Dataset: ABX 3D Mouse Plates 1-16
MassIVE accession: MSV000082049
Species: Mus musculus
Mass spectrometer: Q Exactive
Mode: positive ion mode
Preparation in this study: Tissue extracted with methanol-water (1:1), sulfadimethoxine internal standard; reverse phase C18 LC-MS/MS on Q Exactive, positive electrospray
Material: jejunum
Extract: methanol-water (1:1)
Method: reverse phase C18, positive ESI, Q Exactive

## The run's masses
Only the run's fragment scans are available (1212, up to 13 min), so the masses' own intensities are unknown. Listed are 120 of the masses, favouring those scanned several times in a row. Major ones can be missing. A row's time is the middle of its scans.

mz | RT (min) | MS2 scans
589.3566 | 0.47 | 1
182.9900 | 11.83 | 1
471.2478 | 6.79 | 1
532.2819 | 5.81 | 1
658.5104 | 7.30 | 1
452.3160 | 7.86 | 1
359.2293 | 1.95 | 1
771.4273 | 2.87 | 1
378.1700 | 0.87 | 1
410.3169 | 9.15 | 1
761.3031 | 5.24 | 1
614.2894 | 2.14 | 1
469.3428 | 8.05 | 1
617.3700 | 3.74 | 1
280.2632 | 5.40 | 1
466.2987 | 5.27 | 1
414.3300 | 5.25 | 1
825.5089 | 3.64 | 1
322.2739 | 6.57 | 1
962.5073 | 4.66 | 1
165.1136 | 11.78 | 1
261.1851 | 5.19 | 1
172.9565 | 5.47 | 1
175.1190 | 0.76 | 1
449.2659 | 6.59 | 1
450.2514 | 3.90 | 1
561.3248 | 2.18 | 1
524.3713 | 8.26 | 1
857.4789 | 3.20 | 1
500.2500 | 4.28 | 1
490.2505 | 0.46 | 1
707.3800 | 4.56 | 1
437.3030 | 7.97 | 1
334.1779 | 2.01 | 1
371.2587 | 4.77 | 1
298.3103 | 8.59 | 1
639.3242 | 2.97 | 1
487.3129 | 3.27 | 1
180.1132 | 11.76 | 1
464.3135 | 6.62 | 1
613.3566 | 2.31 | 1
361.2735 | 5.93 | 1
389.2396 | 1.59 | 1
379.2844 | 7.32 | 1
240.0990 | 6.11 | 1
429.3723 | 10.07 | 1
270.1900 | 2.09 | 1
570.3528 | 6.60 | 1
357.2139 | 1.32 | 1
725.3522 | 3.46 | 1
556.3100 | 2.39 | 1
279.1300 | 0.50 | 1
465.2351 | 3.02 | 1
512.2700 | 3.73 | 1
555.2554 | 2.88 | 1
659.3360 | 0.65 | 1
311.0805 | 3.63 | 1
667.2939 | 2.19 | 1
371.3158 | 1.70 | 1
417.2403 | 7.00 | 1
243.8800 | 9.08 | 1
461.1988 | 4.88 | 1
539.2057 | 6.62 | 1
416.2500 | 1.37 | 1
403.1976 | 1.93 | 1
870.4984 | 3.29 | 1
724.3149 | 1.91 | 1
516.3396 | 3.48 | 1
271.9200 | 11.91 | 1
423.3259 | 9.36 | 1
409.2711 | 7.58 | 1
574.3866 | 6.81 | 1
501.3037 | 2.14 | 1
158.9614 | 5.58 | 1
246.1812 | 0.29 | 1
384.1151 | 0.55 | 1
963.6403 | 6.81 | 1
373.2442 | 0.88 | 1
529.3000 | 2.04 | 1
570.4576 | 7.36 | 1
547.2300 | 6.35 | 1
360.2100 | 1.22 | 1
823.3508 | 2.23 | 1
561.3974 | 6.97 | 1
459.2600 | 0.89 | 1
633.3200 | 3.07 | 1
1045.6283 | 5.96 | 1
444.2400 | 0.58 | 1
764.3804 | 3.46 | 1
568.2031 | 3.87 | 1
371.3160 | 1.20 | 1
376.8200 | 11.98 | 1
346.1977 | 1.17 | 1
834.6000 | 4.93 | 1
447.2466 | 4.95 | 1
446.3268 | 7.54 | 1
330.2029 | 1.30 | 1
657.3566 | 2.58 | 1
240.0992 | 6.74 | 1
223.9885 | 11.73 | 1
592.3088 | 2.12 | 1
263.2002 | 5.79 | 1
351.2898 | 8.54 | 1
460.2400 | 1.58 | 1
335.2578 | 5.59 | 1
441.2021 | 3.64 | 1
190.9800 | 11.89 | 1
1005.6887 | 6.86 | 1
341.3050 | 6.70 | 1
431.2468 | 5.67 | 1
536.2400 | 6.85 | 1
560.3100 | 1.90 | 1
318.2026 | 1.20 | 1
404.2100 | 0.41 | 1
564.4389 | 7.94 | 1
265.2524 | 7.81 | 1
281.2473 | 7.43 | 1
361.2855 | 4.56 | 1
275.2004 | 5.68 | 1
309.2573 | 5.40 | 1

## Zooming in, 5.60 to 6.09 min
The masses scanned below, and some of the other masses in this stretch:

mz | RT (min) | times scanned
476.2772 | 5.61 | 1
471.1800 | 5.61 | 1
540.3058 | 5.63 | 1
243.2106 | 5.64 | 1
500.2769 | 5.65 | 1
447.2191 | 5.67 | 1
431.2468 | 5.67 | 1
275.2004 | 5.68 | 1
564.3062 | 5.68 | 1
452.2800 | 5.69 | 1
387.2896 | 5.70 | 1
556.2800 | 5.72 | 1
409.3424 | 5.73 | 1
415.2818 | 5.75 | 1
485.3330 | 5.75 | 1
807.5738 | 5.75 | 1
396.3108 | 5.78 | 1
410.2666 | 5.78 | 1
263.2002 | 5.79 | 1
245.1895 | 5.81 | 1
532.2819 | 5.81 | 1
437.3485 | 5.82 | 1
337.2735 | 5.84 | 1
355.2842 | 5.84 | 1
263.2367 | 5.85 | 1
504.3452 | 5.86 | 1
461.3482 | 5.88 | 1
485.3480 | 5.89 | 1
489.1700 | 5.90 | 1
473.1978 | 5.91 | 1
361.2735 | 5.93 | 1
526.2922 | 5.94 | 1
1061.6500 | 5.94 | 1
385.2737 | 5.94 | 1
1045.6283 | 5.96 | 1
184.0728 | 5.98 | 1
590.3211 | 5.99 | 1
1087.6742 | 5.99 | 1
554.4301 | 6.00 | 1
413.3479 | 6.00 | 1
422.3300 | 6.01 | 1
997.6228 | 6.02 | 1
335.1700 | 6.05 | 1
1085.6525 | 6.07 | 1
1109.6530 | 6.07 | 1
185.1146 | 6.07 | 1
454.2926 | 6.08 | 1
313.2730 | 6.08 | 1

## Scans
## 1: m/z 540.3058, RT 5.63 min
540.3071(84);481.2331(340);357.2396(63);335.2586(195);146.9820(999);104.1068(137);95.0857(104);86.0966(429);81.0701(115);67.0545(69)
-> Tentatively the lipid LPC 18:3 (C26H48NO7P, [M+Na]+). Confidence 0.64.
Peak assignments:
  540.3071: C26H48NNaO7P+ (precursor)
  481.2331: C23H39NaO7P+
  335.2586: C21H35O3+
  146.9820: C2H5NaO4P+
  104.1068: C5H14NO+
  95.0857: C7H11+
  86.0966: C5H12N+
  81.0701: C6H9+
  67.0545: C5H7+

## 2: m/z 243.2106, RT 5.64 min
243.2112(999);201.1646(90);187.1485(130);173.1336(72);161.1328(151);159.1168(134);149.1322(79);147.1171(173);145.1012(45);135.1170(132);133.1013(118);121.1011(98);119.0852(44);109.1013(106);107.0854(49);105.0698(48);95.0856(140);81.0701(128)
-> Ion formula C18H27+; adduct and structure open. Confidence 1.00.
Peak assignments:
  243.2112: C18H27+ (precursor)
  201.1646: C15H21+
  187.1485: C14H19+
  173.1336: C13H17+
  161.1328: C12H17+
  159.1168: C12H15+
  149.1322: C11H17+
  147.1171: C11H15+
  145.1012: C11H13+
  135.1170: C10H15+
  133.1013: C10H13+
  121.1011: C9H13+
  119.0852: C9H11+
  109.1013: C8H13+
  107.0854: C8H11+
  105.0698: C8H9+
  95.0856: C7H11+
  81.0701: C6H9+

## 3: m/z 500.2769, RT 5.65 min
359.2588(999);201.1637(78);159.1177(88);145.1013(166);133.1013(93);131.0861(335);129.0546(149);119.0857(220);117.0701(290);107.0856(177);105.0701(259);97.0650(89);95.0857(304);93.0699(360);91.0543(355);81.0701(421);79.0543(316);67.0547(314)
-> lysophosphatidylethanolamine; LPE 20:5; C25H42NO7P; [M+H]+.
Peak assignments:
  359.2588: C23H35O3+
  201.1637: C15H21+
  159.1177: C12H15+
  145.1013: C11H13+
  133.1013: C10H13+
  131.0861: C10H11+
  129.0546: C6H9O3+
  119.0857: C9H11+
  117.0701: C9H9+
  107.0856: C8H11+
  105.0701: C8H9+
  97.0650: C6H9O+
  95.0857: C7H11+
  93.0699: C7H9+
  91.0543: C7H7+
  81.0701: C6H9+
  79.0543: C6H7+
  67.0547: C5H7+

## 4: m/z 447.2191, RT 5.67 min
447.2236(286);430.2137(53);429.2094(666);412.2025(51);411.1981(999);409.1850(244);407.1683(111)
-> Tentative composition C26H28FN4O2+. This scan alone may not settle the call. Confidence 0.78.
Peak assignments:
  447.2236: C26H28FN4O2+ (precursor)
  429.2094: C26H26FN4O+
  411.1981: C26H24FN4+

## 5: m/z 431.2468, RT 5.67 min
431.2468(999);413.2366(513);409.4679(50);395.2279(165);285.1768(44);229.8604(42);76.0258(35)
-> Losses from the precursor: H2O to 413.2366. Formula candidates: C23H35N4O2S+ 0.09.

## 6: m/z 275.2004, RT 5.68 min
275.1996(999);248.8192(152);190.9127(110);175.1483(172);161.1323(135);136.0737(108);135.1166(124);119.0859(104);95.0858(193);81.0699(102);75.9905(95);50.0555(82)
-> Ion formula C18H27O2+; adduct and structure open. Confidence 0.91.
Chance of each structure for C18H26O2 [M+H]+:
  CC(C)=CCCC1=CCC(C2CC(=O)CC(=O)C2)CC1: 0.17
  COC(=O)C=CC=C(C)C=CC1=C(C)CCCC1(C)C: 0.11
  none of these: 0.72
Peak assignments:
  275.1996: C18H27O2+ (precursor)
  175.1483: C13H19+
  161.1323: C12H17+
  135.1166: C10H15+
  119.0859: C9H11+
  95.0858: C7H11+
  81.0699: C6H9+

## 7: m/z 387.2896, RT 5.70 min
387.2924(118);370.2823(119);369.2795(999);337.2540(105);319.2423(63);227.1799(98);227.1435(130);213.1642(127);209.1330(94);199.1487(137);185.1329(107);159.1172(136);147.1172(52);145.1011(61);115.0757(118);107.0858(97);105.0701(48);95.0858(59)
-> Ion formula C25H39O3+; adduct and structure open. Confidence 1.00.
Peak assignments:
  387.2924: C25H39O3+ (precursor)
  369.2795: C25H37O2+
  337.2540: C24H33O+
  319.2423: C24H31+
  227.1799: C17H23+
  227.1435: C16H19O+
  213.1642: C16H21+
  209.1330: C16H17+
  199.1487: C15H19+
  185.1329: C14H17+
  159.1172: C12H15+
  147.1172: C11H15+
  145.1011: C11H13+
  115.0757: C6H11O2+
  107.0858: C8H11+
  105.0701: C8H9+
  95.0858: C7H11+

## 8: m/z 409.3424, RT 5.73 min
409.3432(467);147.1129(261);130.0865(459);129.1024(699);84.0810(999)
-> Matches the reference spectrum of FA 18:2 amide of lysine: C24H44N2O3, ion [M+H]+.
Peak assignments:
  409.3432: C24H45N2O3+ (precursor)
  147.1129: C6H15N2O2+
  130.0865: C6H12NO2+
  84.0810: C5H10N+

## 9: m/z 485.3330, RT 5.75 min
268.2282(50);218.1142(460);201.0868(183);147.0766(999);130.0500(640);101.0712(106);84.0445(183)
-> C24H45N4O6+; most likely C24H44N4O6 as [M+H]+. No structure assigned. Confidence 0.96. Likely class: Carboxylic acids and derivatives.
Chance of each structure for C24H44N4O6 [M+H]+:
  CCCCCCCCCCCCCC(=O)NCC(=O)NC(C)C(=O)NC(CCC(N)=O)C(=O)O: 0.49
  none of these: 0.51
Peak assignments:
  268.2282: C16H30NO2+
  218.1142: C8H16N3O4+
  201.0868: C8H13N2O4+
  147.0766: C5H11N2O3+
  130.0500: C5H8NO3+
  101.0712: C4H9N2O+
  84.0445: C4H6NO+

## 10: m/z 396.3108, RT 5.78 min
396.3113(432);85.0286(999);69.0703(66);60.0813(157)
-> Ion formula C23H42NO4+; adduct and structure open. Confidence 1.00. Likely class: Fatty Acyls.
Peak assignments:
  396.3113: C23H42NO4+ (precursor)
  85.0286: C4H5O2+
  69.0703: C5H9+
  60.0813: C3H10N+

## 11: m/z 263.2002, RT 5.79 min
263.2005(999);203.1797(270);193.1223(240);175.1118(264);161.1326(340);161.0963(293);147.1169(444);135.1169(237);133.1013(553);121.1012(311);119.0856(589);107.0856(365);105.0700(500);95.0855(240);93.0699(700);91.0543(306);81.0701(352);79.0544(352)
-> Ion formula C17H27O2+; adduct and structure open. Confidence 1.00.
Peak assignments:
  263.2005: C17H27O2+ (precursor)
  203.1797: C15H23+
  193.1223: C12H17O2+
  175.1118: C12H15O+
  161.1326: C12H17+
  161.0963: C11H13O+
  147.1169: C11H15+
  135.1169: C10H15+
  133.1013: C10H13+
  121.1012: C9H13+
  119.0856: C9H11+
  107.0856: C8H11+
  105.0700: C8H9+
  95.0855: C7H11+
  93.0699: C7H9+
  91.0543: C7H7+
  81.0701: C6H9+
  79.0544: C6H7+

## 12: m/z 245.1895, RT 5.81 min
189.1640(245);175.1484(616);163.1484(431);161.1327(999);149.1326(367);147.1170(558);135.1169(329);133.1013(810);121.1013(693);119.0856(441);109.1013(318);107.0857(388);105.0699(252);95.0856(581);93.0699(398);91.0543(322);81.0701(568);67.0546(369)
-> Ion formula C17H25O+; adduct and structure open. Confidence 1.00.
Peak assignments:
  189.1640: C14H21+
  175.1484: C13H19+
  163.1484: C12H19+
  161.1327: C12H17+
  149.1326: C11H17+
  147.1170: C11H15+
  135.1169: C10H15+
  133.1013: C10H13+
  121.1013: C9H13+
  119.0856: C9H11+
  109.1013: C8H13+
  107.0857: C8H11+
  105.0699: C8H9+
  95.0856: C7H11+
  93.0699: C7H9+
  91.0543: C7H7+
  81.0701: C6H9+
  67.0546: C5H7+

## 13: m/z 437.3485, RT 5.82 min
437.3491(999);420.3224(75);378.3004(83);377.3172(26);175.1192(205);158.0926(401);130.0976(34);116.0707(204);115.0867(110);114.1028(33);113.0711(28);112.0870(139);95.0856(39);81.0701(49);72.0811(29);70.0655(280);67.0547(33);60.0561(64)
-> C24H45N4O3+; most likely C24H44N4O3 as [M+H]+. No structure assigned. Confidence 0.99.
Peak assignments:
  437.3491: C24H45N4O3+ (precursor)
  420.3224: C24H42N3O3+
  378.3004: C23H40NO3+
  377.3172: C23H41N2O2+
  175.1192: C6H15N4O2+
  158.0926: C6H12N3O2+
  130.0976: C5H12N3O+
  116.0707: C5H10NO2+
  115.0867: C5H11N2O+
  114.1028: C5H12N3+
  113.0711: C5H9N2O+
  112.0870: C5H10N3+
  95.0856: C7H11+
  81.0701: C6H9+
  72.0811: C4H10N+
  70.0655: C4H8N+
  67.0547: C5H7+

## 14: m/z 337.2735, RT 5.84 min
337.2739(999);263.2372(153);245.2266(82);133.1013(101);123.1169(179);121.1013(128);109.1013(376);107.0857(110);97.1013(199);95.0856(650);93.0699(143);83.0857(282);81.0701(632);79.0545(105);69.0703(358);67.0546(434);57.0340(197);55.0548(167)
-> Ion formula C21H37O3+; adduct and structure open. May be an in-source fragment. Confidence 1.00.
Peak assignments:
  337.2739: C21H37O3+ (precursor)
  263.2372: C18H31O+
  245.2266: C18H29+
  133.1013: C10H13+
  123.1169: C9H15+
  121.1013: C9H13+
  109.1013: C8H13+
  107.0857: C8H11+
  97.1013: C7H13+
  95.0856: C7H11+
  93.0699: C7H9+
  83.0857: C6H11+
  81.0701: C6H9+
  79.0545: C6H7+
  69.0703: C5H9+
  67.0546: C5H7+
  57.0340: C3H5O+
  55.0548: C4H7+

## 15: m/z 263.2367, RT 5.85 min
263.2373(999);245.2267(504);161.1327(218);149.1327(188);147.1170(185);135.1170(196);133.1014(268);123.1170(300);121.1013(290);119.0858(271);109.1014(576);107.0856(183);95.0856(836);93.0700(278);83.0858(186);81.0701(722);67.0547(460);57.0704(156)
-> Ion formula C18H31O+; adduct and structure open. Confidence 1.00. Likely class: Fatty Acyls.
Peak assignments:
  263.2373: C18H31O+ (precursor)
  245.2267: C18H29+
  161.1327: C12H17+
  149.1327: C11H17+
  147.1170: C11H15+
  135.1170: C10H15+
  133.1014: C10H13+
  123.1170: C9H15+
  121.1013: C9H13+
  119.0858: C9H11+
  109.1014: C8H13+
  107.0856: C8H11+
  95.0856: C7H11+
  93.0700: C7H9+
  83.0858: C6H11+
  81.0701: C6H9+
  67.0547: C5H7+
  57.0704: C4H9+

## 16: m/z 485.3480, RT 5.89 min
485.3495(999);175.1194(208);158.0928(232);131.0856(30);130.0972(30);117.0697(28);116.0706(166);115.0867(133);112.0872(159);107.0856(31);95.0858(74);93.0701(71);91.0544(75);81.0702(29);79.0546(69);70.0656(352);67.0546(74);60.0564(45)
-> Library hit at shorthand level: FA 22:6 amide of arginine | C28H44N4O3 | [M+H]+.
Peak assignments:
  485.3495: C28H45N4O3+ (precursor)
  175.1194: C6H15N4O2+
  158.0928: C6H12N3O2+
  131.0856: C10H11+
  130.0972: C5H12N3O+
  117.0697: C9H9+
  116.0706: C5H10NO2+
  115.0867: C5H11N2O+
  112.0872: C5H10N3+
  107.0856: C8H11+
  95.0858: C7H11+
  93.0701: C7H9+
  91.0544: C7H7+
  81.0702: C6H9+
  79.0546: C6H7+
  70.0656: C4H8N+
  67.0546: C5H7+

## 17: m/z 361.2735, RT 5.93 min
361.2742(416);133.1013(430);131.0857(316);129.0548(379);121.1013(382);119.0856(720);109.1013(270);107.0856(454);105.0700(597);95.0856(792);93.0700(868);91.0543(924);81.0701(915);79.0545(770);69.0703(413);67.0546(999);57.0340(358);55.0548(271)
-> Ion formula C23H37O3+; adduct and structure open. Confidence 1.00.
Peak assignments:
  361.2742: C23H37O3+ (precursor)
  133.1013: C10H13+
  131.0857: C10H11+
  129.0548: C6H9O3+
  121.1013: C9H13+
  119.0856: C9H11+
  109.1013: C8H13+
  107.0856: C8H11+
  105.0700: C8H9+
  95.0856: C7H11+
  93.0700: C7H9+
  91.0543: C7H7+
  81.0701: C6H9+
  79.0545: C6H7+
  69.0703: C5H9+
  67.0546: C5H7+
  57.0340: C3H5O+
  55.0548: C4H7+

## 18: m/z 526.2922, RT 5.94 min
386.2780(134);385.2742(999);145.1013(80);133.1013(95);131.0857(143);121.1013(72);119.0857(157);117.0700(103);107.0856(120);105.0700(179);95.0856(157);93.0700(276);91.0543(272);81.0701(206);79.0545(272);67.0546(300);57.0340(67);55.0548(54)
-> Lipid: LPE 22:6 (C27H44NO7P, [M+H]+). The chain is known only by its carbons and double bonds.
Peak assignments:
  385.2742: C25H37O3+
  145.1013: C11H13+
  133.1013: C10H13+
  131.0857: C10H11+
  121.1013: C9H13+
  119.0857: C9H11+
  117.0700: C9H9+
  107.0856: C8H11+
  105.0700: C8H9+
  95.0856: C7H11+
  93.0700: C7H9+
  91.0543: C7H7+
  81.0701: C6H9+
  79.0545: C6H7+
  67.0546: C5H7+
  57.0340: C3H5O+
  55.0548: C4H7+

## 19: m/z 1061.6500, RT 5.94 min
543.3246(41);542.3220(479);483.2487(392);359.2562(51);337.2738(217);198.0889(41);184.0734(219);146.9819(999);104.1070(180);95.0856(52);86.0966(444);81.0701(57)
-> Ion formula C52H100N2NaO14P2+; adduct and structure open. Confidence 0.90.
Peak assignments:
  359.2562: C21H36NaO3+
  146.9819: C2H5NaO4P+
  104.1070: C5H14NO+
  95.0856: C7H11+
  86.0966: C5H12N+
  81.0701: C6H9+

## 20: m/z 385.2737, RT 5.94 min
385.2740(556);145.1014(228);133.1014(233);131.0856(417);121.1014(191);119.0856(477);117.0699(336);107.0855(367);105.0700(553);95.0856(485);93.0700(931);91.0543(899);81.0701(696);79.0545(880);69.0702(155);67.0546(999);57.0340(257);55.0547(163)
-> Ion formula C25H37O3+; adduct and structure open. Confidence 0.99.
Peak assignments:
  385.2740: C25H37O3+ (precursor)
  145.1014: C11H13+
  133.1014: C10H13+
  131.0856: C10H11+
  121.1014: C9H13+
  119.0856: C9H11+
  117.0699: C9H9+
  107.0855: C8H11+
  105.0700: C8H9+
  95.0856: C7H11+
  93.0700: C7H9+
  91.0543: C7H7+
  81.0701: C6H9+
  79.0545: C6H7+
  69.0702: C5H9+
  67.0546: C5H7+
  57.0340: C3H5O+
  55.0547: C4H7+

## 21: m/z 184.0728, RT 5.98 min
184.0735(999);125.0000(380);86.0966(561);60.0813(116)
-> Ion formula C5H15NO4P+; adduct and structure open. Confidence 1.00.
Peak assignments:
  184.0735: C5H15NO4P+ (precursor)
  125.0000: C2H6O4P+
  86.0966: C5H12N+
  60.0813: C3H10N+

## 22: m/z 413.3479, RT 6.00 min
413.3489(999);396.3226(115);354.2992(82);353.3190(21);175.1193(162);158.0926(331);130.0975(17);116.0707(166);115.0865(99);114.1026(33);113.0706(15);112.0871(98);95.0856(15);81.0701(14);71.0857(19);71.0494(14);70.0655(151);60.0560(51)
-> Level 2: C16:0 N-Acyl Arginine | C22H44N4O3 | [M+H]+ | CCCCCCCCCCCCCCCC(=O)NC(CCCNC(=N)N)C(=O)O The spectrum does not place double bonds or branches.
Peak assignments:
  413.3489: C22H45N4O3+ (precursor)
  396.3226: C22H42N3O3+
  175.1193: C6H15N4O2+
  158.0926: C6H12N3O2+
  130.0975: C5H12N3O+
  116.0707: C5H10NO2+
  115.0865: C5H11N2O+
  114.1026: C5H12N3+
  113.0706: C5H9N2O+
  112.0871: C5H10N3+
  95.0856: C7H11+
  81.0701: C6H9+
  71.0857: C5H11+
  71.0494: C4H7O+
  70.0655: C4H8N+

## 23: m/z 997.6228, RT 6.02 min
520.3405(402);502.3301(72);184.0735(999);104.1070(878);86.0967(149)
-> By mass alone: 104.1070 C5H14NO+, 86.0967 C5H12N+.

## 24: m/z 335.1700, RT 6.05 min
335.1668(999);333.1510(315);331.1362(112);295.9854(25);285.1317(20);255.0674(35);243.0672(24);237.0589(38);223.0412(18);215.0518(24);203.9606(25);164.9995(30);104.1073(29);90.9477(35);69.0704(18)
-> By mass alone: 104.1073 C5H14NO+, 69.0704 C5H9+.

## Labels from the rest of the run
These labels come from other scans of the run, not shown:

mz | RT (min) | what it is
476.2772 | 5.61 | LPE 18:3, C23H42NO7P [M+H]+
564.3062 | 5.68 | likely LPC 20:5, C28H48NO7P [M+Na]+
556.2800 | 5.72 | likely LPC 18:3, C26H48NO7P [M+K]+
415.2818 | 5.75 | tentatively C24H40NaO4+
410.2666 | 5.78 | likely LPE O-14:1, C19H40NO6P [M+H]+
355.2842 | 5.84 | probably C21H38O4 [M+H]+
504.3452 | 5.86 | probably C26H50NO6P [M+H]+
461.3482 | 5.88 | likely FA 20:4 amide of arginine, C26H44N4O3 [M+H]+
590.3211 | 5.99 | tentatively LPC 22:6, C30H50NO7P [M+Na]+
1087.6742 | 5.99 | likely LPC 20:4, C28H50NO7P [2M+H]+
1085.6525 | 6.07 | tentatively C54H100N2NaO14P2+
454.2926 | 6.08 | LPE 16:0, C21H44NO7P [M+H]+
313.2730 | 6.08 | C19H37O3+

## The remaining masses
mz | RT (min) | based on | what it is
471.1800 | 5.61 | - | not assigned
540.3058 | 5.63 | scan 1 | tentatively LPC 18:3, C26H48NO7P [M+Na]+
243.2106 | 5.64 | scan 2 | C18H27+
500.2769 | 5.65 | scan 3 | LPE 20:5, C25H42NO7P [M+H]+
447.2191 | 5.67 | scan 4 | tentatively C26H28FN4O2+
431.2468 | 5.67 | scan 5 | not assigned
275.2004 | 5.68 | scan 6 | C18H27O2+
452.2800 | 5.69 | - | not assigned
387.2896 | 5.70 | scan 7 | C25H39O3+
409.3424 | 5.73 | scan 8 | putatively FA 18:2 amide of lysine, C24H44N2O3 [M+H]+
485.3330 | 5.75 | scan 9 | probably C24H44N4O6 [M+H]+
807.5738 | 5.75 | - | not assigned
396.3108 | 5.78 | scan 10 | C23H42NO4+
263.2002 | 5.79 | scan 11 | C17H27O2+
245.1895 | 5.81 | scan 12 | C17H25O+
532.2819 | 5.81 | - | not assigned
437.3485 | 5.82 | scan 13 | probably C24H44N4O3 [M+H]+
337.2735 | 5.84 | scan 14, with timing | probably [M+H-H2O]+ of the molecule that gives 355.2842 (C21H38O4)
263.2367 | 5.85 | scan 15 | C18H31O+
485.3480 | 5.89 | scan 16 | putatively FA 22:6 amide of arginine, C28H44N4O3 [M+H]+
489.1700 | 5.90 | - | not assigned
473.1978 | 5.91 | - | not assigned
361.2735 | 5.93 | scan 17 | C23H37O3+
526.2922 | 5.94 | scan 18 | LPE 22:6, C27H44NO7P [M+H]+
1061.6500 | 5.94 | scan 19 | C52H100N2NaO14P2+
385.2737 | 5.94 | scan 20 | C25H37O3+
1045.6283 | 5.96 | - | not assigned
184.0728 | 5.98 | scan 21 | C5H15NO4P+
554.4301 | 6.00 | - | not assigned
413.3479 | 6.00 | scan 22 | putatively C16:0 N-Acyl Arginine or an isomer, C22H44N4O3 [M+H]+
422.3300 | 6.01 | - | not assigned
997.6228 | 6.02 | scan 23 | not assigned
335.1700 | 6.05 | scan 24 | not assigned
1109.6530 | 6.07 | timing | probably [2M+Na]+ of the molecule that gives 1087.6742 (likely LPC 20:4)
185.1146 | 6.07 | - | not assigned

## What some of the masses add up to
- At 5.84 min, 2 masses probably come from one molecule, C21H38O4: 355.2842 [M+H]+ and 337.2735 [M+H-H2O]+.
- At 5.99 min, 2 masses probably come from one molecule, likely LPC 20:4 (C28H50NO7P): 1087.6742 [2M+H]+ and 1109.6530 [2M+Na]+.